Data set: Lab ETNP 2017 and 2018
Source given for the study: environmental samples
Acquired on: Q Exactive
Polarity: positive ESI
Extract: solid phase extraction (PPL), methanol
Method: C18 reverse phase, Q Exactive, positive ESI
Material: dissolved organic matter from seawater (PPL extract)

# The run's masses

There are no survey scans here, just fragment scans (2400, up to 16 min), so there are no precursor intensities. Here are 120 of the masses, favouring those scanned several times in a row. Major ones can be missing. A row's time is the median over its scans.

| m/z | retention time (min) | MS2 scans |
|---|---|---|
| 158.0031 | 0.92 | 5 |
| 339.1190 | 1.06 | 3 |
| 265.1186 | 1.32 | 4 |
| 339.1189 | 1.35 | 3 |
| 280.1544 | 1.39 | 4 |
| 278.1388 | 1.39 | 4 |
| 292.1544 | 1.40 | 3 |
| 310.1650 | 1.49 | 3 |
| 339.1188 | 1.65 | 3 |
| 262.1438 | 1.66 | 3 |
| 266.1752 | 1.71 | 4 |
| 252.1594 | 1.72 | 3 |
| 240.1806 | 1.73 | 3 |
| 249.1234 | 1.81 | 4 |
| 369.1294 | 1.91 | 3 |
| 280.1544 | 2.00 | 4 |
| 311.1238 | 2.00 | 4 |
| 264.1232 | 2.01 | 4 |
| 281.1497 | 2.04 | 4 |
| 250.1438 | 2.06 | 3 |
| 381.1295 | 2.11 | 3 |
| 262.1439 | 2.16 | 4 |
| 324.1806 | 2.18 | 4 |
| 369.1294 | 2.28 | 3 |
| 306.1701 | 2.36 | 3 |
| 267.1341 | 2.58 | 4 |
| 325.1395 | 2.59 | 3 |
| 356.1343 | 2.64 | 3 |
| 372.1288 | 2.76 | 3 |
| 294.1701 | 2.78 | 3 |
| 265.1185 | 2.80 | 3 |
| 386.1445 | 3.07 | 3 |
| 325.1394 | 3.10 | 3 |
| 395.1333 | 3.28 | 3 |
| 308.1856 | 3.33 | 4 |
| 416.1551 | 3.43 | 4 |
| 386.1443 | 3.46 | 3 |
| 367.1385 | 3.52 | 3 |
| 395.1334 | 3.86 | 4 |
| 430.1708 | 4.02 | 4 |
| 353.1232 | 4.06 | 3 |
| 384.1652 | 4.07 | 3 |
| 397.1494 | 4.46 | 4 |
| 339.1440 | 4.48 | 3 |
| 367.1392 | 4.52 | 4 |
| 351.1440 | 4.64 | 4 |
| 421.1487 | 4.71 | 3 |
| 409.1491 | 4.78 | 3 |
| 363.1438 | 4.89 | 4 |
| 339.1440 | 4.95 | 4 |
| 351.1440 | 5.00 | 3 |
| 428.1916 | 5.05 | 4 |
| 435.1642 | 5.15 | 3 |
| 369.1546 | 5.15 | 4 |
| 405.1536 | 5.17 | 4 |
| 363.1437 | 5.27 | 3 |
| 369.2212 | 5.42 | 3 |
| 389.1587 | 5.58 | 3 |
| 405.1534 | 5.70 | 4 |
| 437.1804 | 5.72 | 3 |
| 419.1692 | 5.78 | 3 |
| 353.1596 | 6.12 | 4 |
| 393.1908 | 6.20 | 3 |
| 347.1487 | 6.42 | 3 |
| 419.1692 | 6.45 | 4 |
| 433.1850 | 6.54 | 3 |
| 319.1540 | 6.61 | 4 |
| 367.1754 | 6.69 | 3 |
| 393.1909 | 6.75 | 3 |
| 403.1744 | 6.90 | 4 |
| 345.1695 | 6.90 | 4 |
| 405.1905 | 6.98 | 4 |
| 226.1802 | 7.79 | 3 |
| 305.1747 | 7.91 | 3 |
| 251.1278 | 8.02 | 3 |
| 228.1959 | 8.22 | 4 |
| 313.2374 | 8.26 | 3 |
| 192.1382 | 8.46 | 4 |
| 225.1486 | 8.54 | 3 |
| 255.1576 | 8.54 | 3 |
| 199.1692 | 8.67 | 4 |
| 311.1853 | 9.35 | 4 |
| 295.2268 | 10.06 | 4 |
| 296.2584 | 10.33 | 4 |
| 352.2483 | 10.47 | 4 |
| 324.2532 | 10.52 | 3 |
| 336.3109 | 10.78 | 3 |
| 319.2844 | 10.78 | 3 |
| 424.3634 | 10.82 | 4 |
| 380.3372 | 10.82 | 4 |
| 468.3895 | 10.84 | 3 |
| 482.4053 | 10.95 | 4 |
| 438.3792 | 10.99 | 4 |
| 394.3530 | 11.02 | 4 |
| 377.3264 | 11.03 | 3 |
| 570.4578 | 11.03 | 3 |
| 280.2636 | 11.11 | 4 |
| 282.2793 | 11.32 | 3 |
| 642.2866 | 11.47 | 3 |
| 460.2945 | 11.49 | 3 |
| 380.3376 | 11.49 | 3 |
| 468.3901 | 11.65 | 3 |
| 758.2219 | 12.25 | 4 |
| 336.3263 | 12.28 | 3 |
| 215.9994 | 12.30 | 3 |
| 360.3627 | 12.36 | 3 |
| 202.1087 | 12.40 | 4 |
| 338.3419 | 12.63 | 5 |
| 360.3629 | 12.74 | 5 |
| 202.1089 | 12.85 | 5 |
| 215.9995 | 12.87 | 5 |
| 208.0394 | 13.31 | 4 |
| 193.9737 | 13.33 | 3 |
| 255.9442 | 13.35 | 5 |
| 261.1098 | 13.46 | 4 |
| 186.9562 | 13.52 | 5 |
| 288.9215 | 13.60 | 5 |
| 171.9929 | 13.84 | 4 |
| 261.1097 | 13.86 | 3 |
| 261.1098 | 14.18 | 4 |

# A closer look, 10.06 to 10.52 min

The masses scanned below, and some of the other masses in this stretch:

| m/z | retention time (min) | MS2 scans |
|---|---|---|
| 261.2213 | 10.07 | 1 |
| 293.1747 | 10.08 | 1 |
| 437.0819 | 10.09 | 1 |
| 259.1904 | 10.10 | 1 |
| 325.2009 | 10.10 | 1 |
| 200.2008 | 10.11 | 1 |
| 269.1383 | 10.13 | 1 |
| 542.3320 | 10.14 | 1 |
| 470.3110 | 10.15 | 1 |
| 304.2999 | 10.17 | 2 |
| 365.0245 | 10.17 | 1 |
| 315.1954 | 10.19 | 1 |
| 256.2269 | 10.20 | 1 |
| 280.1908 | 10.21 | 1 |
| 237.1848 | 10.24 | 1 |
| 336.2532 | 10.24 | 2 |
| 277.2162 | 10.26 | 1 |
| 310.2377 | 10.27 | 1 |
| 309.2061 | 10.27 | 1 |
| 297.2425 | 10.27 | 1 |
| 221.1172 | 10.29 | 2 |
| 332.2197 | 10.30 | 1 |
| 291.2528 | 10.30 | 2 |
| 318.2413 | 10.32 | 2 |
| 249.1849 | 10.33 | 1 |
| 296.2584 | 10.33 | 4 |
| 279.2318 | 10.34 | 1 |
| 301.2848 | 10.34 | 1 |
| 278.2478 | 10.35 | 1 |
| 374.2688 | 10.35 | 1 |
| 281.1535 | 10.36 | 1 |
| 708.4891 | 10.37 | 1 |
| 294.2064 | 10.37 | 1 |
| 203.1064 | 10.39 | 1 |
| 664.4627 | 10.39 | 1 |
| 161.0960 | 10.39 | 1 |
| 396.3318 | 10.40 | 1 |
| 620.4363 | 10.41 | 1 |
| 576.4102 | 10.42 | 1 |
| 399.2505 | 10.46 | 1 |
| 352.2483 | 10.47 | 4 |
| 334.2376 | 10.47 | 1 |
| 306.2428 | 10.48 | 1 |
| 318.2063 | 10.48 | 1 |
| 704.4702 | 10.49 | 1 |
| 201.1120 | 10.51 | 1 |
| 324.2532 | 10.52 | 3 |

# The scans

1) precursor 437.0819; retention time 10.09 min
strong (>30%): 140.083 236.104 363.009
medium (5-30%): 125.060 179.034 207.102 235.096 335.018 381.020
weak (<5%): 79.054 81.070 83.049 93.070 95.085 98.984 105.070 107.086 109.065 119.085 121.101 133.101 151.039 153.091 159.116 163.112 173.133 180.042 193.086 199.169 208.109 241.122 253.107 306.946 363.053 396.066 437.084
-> Precursor loses C4H8 to 381.020. By mass alone: 125.060 C7H9O2+. Tentative formulas, best first: C14H23NaO12P+, score 0.24; C18H17N2O11+, score 0.20; C21H22ClO6S+, score 0.12. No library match.

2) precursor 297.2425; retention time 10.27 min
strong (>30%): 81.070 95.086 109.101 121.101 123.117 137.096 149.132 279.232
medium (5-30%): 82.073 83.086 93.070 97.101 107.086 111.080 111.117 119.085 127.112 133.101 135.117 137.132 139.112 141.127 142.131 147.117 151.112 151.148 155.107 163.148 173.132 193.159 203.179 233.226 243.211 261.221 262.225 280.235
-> Ion formula C18H33O3+; adduct and structure open. Confidence 1.00.
Peak formulas, by exact mass:
  81.070 = C6H9+
  83.086 = C6H11+
  93.070 = C7H9+
  95.086 = C7H11+
  97.101 = C7H13+
  107.086 = C8H11+
  109.101 = C8H13+
  111.080 = C7H11O+
  111.117 = C8H15+
  119.085 = C9H11+
  121.101 = C9H13+
  123.117 = C9H15+
  127.112 = C8H15O+
  133.101 = C10H13+
  135.117 = C10H15+
  137.096 = C9H13O+
  137.132 = C10H17+
  139.112 = C9H15O+
  141.127 = C9H17O+
  147.117 = C11H15+
  149.132 = C11H17+
  151.112 = C10H15O+
  151.148 = C11H19+
  155.107 = C9H15O2+
  163.148 = C12H19+
  193.159 = C13H21O+
  203.179 = C15H23+
  233.226 = C17H29+
  243.211 = C18H27+
  261.221 = C18H29O+
  279.232 = C18H31O2+

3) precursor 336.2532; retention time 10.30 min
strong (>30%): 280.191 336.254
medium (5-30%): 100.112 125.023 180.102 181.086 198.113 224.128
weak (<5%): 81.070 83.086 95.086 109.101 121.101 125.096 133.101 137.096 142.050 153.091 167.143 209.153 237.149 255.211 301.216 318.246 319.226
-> Ion formula C20H34NO3+; adduct and structure open. Confidence 1.00.
Peak formulas, by exact mass:
  100.112 = C6H14N+
  125.023 = C6H5O3+
  180.102 = C10H14NO2+
  181.086 = C10H13O3+
  198.113 = C10H16NO3+
  224.128 = C12H18NO3+
  237.149 = C14H21O3+
  280.191 = C16H26NO3+
  301.216 = C20H29O2+
  336.254 = C20H34NO3+ precursor

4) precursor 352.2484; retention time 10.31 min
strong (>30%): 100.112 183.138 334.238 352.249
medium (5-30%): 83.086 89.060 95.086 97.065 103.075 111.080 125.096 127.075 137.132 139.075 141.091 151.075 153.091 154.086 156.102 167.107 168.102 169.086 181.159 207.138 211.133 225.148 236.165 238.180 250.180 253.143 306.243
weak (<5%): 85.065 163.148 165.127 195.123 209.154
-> Ion formula C20H34NO4+; adduct and structure open. Confidence 1.00.
Peak formulas, by exact mass:
  83.086 = C6H11+
  85.065 = C5H9O+
  95.086 = C7H11+
  97.065 = C6H9O+
  100.112 = C6H14N+
  103.075 = C5H11O2+
  111.080 = C7H11O+
  125.096 = C8H13O+
  127.075 = C7H11O2+
  137.132 = C10H17+
  139.075 = C8H11O2+
  141.091 = C8H13O2+
  151.075 = C9H11O2+
  153.091 = C9H13O2+
  154.086 = C8H12NO2+
  156.102 = C8H14NO2+
  163.148 = C12H19+
  165.127 = C11H17O+
  167.107 = C10H15O2+
  168.102 = C9H14NO2+
  169.086 = C9H13O3+
  181.159 = C12H21O+
  183.138 = C11H19O2+
  207.138 = C13H19O2+
  209.154 = C13H21O2+
  211.133 = C12H19O3+
  225.148 = C13H21O3+
  236.165 = C14H22NO2+
  238.180 = C14H24NO2+
  250.180 = C15H24NO2+
  253.143 = C14H21O4+
  306.243 = C19H32NO2+
  334.238 = C20H32NO3+
  352.249 = C20H34NO4+ precursor

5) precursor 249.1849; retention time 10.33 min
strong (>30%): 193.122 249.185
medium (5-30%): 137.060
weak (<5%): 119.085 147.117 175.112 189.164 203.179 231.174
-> Ion formula C16H25O2+; adduct and structure open. Confidence 1.00.
Peak formulas, by exact mass:
  137.060 = C8H9O2+
  193.122 = C12H17O2+
  249.185 = C16H25O2+ precursor

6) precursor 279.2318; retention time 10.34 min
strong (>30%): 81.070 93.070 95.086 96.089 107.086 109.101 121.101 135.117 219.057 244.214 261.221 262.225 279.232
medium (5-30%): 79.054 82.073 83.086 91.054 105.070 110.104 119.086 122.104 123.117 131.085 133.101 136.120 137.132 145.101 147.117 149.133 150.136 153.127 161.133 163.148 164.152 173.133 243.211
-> Ion formula C18H31O2+; adduct and structure open. Confidence 1.00.
Peak formulas, by exact mass:
  79.054 = C6H7+
  81.070 = C6H9+
  83.086 = C6H11+
  91.054 = C7H7+
  93.070 = C7H9+
  95.086 = C7H11+
  105.070 = C8H9+
  107.086 = C8H11+
  109.101 = C8H13+
  119.086 = C9H11+
  121.101 = C9H13+
  123.117 = C9H15+
  131.085 = C10H11+
  133.101 = C10H13+
  135.117 = C10H15+
  137.132 = C10H17+
  145.101 = C11H13+
  147.117 = C11H15+
  149.133 = C11H17+
  153.127 = C10H17O+
  161.133 = C12H17+
  163.148 = C12H19+
  243.211 = C18H27+
  261.221 = C18H29O+
  279.232 = C18H31O2+ precursor

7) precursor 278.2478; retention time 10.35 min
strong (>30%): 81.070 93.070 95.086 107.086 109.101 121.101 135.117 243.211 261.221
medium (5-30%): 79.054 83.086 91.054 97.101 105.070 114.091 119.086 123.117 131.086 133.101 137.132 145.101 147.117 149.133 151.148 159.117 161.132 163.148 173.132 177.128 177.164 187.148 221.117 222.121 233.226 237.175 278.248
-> Ion formula C18H32NO+; adduct and structure open. Confidence 0.96.
Peak formulas, by exact mass:
  79.054 = C6H7+
  81.070 = C6H9+
  83.086 = C6H11+
  91.054 = C7H7+
  93.070 = C7H9+
  95.086 = C7H11+
  97.101 = C7H13+
  105.070 = C8H9+
  107.086 = C8H11+
  109.101 = C8H13+
  114.091 = C6H12NO+
  119.086 = C9H11+
  121.101 = C9H13+
  123.117 = C9H15+
  131.086 = C10H11+
  133.101 = C10H13+
  135.117 = C10H15+
  137.132 = C10H17+
  145.101 = C11H13+
  147.117 = C11H15+
  149.133 = C11H17+
  151.148 = C11H19+
  161.132 = C12H17+
  163.148 = C12H19+
  177.128 = C12H17O+
  177.164 = C13H21+
  233.226 = C17H29+
  243.211 = C18H27+
  261.221 = C18H29O+
  278.248 = C18H32NO+ precursor

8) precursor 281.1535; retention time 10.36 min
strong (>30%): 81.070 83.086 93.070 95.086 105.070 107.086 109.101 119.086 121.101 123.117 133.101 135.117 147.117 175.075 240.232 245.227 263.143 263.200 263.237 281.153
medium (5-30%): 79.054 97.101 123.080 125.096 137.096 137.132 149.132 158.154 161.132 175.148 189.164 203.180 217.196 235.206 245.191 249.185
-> Ion formula probably C19H21O2+. Confidence 0.82.
Peak formulas, by exact mass:
  79.054 = C6H7+
  81.070 = C6H9+
  83.086 = C6H11+
  93.070 = C7H9+
  95.086 = C7H11+
  97.101 = C7H13+
  105.070 = C8H9+
  107.086 = C8H11+
  109.101 = C8H13+
  119.086 = C9H11+
  121.101 = C9H13+
  123.080 = C8H11O+
  123.117 = C9H15+
  125.096 = C8H13O+
  133.101 = C10H13+
  135.117 = C10H15+
  137.096 = C9H13O+
  147.117 = C11H15+
  149.132 = C11H17+
  161.132 = C12H17+
  175.075 = C11H11O2+
  263.143 = C19H19O+
  281.153 = C19H21O2+ precursor

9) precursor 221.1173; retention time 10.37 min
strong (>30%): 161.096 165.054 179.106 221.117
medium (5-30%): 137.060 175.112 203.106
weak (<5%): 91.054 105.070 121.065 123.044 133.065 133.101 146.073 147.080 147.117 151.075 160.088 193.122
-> Ion formula C13H17O3+; adduct and structure open. Confidence 1.00.
Peak formulas, by exact mass:
  133.101 = C10H13+
  137.060 = C8H9O2+
  161.096 = C11H13O+
  165.054 = C9H9O3+
  175.112 = C12H15O+
  179.106 = C11H15O2+
  193.122 = C12H17O2+
  203.106 = C13H15O2+
  221.117 = C13H17O3+ precursor

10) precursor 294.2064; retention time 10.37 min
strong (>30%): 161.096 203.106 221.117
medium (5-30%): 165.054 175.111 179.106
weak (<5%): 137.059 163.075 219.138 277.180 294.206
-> Ion formula C17H28NO3+; adduct and structure open. Confidence 1.00. Class: Benzene and substituted derivatives.
Peak formulas, by exact mass:
  161.096 = C11H13O+
  165.054 = C9H9O3+
  175.111 = C12H15O+
  179.106 = C11H15O2+
  221.117 = C13H17O3+
  294.206 = C17H28NO3+ precursor

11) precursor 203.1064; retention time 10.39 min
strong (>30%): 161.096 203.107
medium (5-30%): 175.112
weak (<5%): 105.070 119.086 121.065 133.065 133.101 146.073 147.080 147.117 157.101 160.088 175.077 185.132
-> Ion formula C13H15O2+; adduct and structure open. Confidence 1.00.
Peak formulas, by exact mass:
  105.070 = C8H9+
  133.101 = C10H13+
  161.096 = C11H13O+
  175.112 = C12H15O+
  203.107 = C13H15O2+ precursor

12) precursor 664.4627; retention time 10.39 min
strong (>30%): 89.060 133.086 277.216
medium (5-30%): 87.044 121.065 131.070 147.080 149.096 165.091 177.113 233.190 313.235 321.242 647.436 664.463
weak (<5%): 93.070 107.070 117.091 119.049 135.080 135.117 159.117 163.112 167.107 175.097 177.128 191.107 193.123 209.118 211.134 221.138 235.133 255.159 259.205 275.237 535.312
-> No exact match. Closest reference: Nonoxynol-9, CCCCCCCCCc1ccc(OCCOCCOCCOCCOCCOCCOCCOCCOCCO)cc1 ([M+NH4]+ 634.4525), shifted by +30.0106 (+CH2O). Likely C34H62O11, observed as [M+NH4]+. The link is tentative.
Peak formulas, by exact mass:
  87.044 = C4H7O2+
  89.060 = C4H9O2+
  93.070 = C7H9+
  107.070 = C4H11O3+
  119.049 = C8H7O+
  121.065 = C8H9O+
  131.070 = C6H11O3+
  133.086 = C6H13O3+
  135.080 = C9H11O+
  147.080 = C10H11O+
  149.096 = C10H13O+
  163.112 = C11H15O+
  165.091 = C10H13O2+
  175.097 = C8H15O4+
  177.113 = C8H17O4+
  191.107 = C12H15O2+
  193.123 = C12H17O2+
  209.118 = C12H17O3+
  211.134 = C12H19O3+
  221.138 = C10H21O5+
  277.216 = C18H29O2+
  321.242 = C20H33O3+
  647.436 = C34H63O11+
  664.463 = C34H66NO11+ precursor

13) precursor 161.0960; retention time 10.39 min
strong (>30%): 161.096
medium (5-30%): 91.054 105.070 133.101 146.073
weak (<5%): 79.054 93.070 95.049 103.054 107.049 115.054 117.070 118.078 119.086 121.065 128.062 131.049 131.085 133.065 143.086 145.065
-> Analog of 4-Phenyl-3-buten-2-one (CC(=O)C=Cc1ccccc1); mass difference +14.0157, +CH2. So [M+H]+ of C11H12O. Probably one more CH2 (methylated form or homolog); the site is not known. Treat the relationship as a lead only.
Peak formulas, by exact mass:
  79.054 = C6H7+
  91.054 = C7H7+
  93.070 = C7H9+
  95.049 = C6H7O+
  103.054 = C8H7+
  105.070 = C8H9+
  107.049 = C7H7O+
  115.054 = C9H7+
  117.070 = C9H9+
  119.086 = C9H11+
  121.065 = C8H9O+
  131.049 = C9H7O+
  131.085 = C10H11+
  133.101 = C10H13+
  143.086 = C11H11+
  145.065 = C10H9O+
  146.073 = C10H10O+•
  161.096 = C11H13O+ precursor

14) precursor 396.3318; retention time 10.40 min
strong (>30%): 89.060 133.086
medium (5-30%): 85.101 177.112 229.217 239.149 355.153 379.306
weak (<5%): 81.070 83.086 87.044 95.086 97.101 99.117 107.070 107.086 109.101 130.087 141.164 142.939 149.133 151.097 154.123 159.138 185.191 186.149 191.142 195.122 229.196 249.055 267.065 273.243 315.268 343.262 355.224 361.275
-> Ion C20H46NO6+, likely [M+NH4]+ of C20H42O6; structure open. Confidence 0.94.
Peak formulas, by exact mass:
  85.101 = C6H13+
  89.060 = C4H9O2+
  133.086 = C6H13O3+
  151.097 = C6H15O4+
  177.112 = C8H17O4+
  186.149 = C10H20NO2+
  239.149 = C10H23O6+
  379.306 = C20H43O6+
Structure candidates for C20H42O6 [M+NH4]+, most likely first:
  2-[2-[2-[2-(2-decoxyethoxy)ethoxy]ethoxy]ethoxy]ethanol, CCCCCCCCCCOCCOCCOCCOCCOCCO (0.52)
  CCCCC(C)CCCCOCCOCCOCCOCCOCCO (0.06)
  CCCCCCC(C)CCOCCOCCOCCOCCOCCO (0.05)
  CC(C)CCCCCCCOCCOCCOCCOCCOCCO (0.04)
  CCCCCC(C)CCCOCCOCCOCCOCCOCCO (0.04)
  not listed (0.29)

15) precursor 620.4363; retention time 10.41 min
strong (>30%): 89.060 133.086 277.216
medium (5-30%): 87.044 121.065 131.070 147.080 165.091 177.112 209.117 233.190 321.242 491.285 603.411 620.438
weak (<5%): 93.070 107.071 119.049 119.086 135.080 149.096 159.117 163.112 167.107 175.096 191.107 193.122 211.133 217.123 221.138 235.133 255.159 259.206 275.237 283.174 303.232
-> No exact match. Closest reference: Nonoxynol-9, CCCCCCCCCc1ccc(OCCOCCOCCOCCOCCOCCOCCOCCOCCO)cc1 ([M+NH4]+ 634.4525), shifted by -14.0157 (-CH2). Ion C32H62NO10+, neutral C32H58O10. Suggests one CH2 fewer (demethylated form or lower homolog). Treat the relationship as a lead only.
Peak formulas, by exact mass:
  87.044 = C4H7O2+
  89.060 = C4H9O2+
  93.070 = C7H9+
  107.071 = C4H11O3+
  119.049 = C8H7O+
  119.086 = C9H11+
  121.065 = C8H9O+
  131.070 = C6H11O3+
  133.086 = C6H13O3+
  135.080 = C9H11O+
  147.080 = C10H11O+
  149.096 = C10H13O+
  163.112 = C11H15O+
  165.091 = C10H13O2+
  175.096 = C8H15O4+
  177.112 = C8H17O4+
  191.107 = C12H15O2+
  193.122 = C12H17O2+
  209.117 = C12H17O3+
  211.133 = C12H19O3+
  221.138 = C10H21O5+
  233.190 = C16H25O+
  259.206 = C18H27O+
  277.216 = C18H29O2+
  321.242 = C20H33O3+
  491.285 = C24H43O10+
  603.411 = C32H59O10+
  620.438 = C32H62NO10+ precursor

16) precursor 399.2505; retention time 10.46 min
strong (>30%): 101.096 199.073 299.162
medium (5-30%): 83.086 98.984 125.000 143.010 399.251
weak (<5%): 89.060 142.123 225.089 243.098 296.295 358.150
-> [M+H]+ of Tri(butoxyethyl)phosphate (C18H39O7P); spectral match. CCCCOCCOP(=O)(OCCOCCCC)OCCOCCCC.
Peak formulas, by exact mass:
  83.086 = C6H11+
  98.984 = H4O4P+
  101.096 = C6H13O+ (piece *CCOCCCC)
  125.000 = C2H6O4P+
  143.010 = C2H8O5P+
  199.073 = C6H16O5P+
  225.089 = C8H18O5P+
  243.098 = C8H20O6P+
  299.162 = C12H28O6P+ (piece *OP(=O)(OCCOCCCC)OCCOCCCC)
  399.251 = C18H40O7P+ precursor

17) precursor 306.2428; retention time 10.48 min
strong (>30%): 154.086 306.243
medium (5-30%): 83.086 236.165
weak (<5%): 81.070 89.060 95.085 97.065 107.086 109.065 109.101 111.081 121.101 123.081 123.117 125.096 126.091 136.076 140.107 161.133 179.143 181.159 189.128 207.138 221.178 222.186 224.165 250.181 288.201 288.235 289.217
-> Ion formula C19H32NO2+; adduct and structure open. Confidence 0.99.
Peak formulas, by exact mass:
  83.086 = C6H11+
  154.086 = C8H12NO2+
  236.165 = C14H22NO2+
  306.243 = C19H32NO2+ precursor

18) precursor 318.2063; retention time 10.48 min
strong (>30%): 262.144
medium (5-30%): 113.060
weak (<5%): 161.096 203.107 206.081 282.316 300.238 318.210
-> Ion formula C19H28NO3+; adduct and structure open. Confidence 0.99.
Peak formulas, by exact mass:
  113.060 = C6H9O2+
  262.144 = C15H20NO3+
  318.210 = C19H28NO3+ precursor

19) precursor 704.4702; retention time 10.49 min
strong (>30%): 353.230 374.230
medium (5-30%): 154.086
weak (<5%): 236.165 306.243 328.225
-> By mass alone: 154.086 C8H12NO2+. Tentative formulas, best first: C38H67NNaO9+, score 0.24. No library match.

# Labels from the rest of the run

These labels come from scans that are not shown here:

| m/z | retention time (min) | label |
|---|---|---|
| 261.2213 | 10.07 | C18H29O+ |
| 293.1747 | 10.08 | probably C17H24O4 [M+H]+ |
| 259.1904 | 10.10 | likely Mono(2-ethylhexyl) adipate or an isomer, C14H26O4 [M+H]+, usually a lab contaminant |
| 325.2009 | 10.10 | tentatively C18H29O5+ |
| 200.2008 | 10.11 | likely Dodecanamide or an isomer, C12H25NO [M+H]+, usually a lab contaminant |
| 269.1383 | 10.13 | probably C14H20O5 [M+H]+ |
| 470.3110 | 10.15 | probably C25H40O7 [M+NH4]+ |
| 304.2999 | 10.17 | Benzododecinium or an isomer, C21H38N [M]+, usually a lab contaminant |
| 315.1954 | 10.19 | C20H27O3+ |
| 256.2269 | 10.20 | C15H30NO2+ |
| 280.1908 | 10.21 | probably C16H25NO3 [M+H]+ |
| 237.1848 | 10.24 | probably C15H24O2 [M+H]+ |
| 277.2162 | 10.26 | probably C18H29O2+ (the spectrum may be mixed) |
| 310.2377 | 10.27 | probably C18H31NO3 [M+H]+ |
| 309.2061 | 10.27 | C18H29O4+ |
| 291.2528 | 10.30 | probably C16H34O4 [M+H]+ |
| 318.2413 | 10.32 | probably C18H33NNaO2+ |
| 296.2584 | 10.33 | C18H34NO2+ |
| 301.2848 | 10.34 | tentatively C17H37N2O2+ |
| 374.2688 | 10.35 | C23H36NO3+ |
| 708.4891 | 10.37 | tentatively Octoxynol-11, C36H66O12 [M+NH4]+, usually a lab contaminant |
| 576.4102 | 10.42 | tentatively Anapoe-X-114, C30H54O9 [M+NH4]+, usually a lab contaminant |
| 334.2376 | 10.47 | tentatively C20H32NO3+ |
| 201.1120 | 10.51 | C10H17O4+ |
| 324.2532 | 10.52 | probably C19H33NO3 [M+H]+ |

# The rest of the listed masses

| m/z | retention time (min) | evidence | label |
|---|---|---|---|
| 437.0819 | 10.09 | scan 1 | not assigned |
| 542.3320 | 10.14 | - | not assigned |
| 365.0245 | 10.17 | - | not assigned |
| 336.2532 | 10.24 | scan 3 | C20H34NO3+ |
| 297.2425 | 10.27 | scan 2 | C18H33O3+ |
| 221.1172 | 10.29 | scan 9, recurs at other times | C13H17O3+ (perhaps background, or a peak's tail) |
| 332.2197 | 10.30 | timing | probably [M+Na]+ of the molecule that gives 310.2377 (C18H31NO3) |
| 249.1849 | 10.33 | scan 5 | C16H25O2+ |
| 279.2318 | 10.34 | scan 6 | C18H31O2+ |
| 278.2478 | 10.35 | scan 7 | C18H32NO+ |
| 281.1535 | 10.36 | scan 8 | tentatively C19H21O2+ |
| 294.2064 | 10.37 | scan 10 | C17H28NO3+ |
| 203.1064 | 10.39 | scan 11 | C13H15O2+ |
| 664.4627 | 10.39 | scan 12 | probably C34H62O11 [M+NH4]+, in a PEG-type series, so probably a contaminant |
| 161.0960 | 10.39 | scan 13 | probably C11H12O [M+H]+ |
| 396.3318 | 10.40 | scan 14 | probably C20H42O6 [M+NH4]+ |
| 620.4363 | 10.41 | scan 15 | probably C32H58O10 [M+NH4]+, in a PEG-type series, so probably a contaminant |
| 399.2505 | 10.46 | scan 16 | putatively Tri(butoxyethyl)phosphate, C18H39O7P [M+H]+, usually a lab contaminant |
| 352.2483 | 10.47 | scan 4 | C20H34NO4+ |
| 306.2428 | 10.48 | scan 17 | C19H32NO2+ |
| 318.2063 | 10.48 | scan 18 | C19H28NO3+ |
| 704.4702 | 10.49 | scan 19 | not assigned |

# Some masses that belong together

- At 10.27 min, 2 masses probably come from one molecule, C18H31NO3: 310.2377 [M+H]+ and 332.2197 [M+Na]+.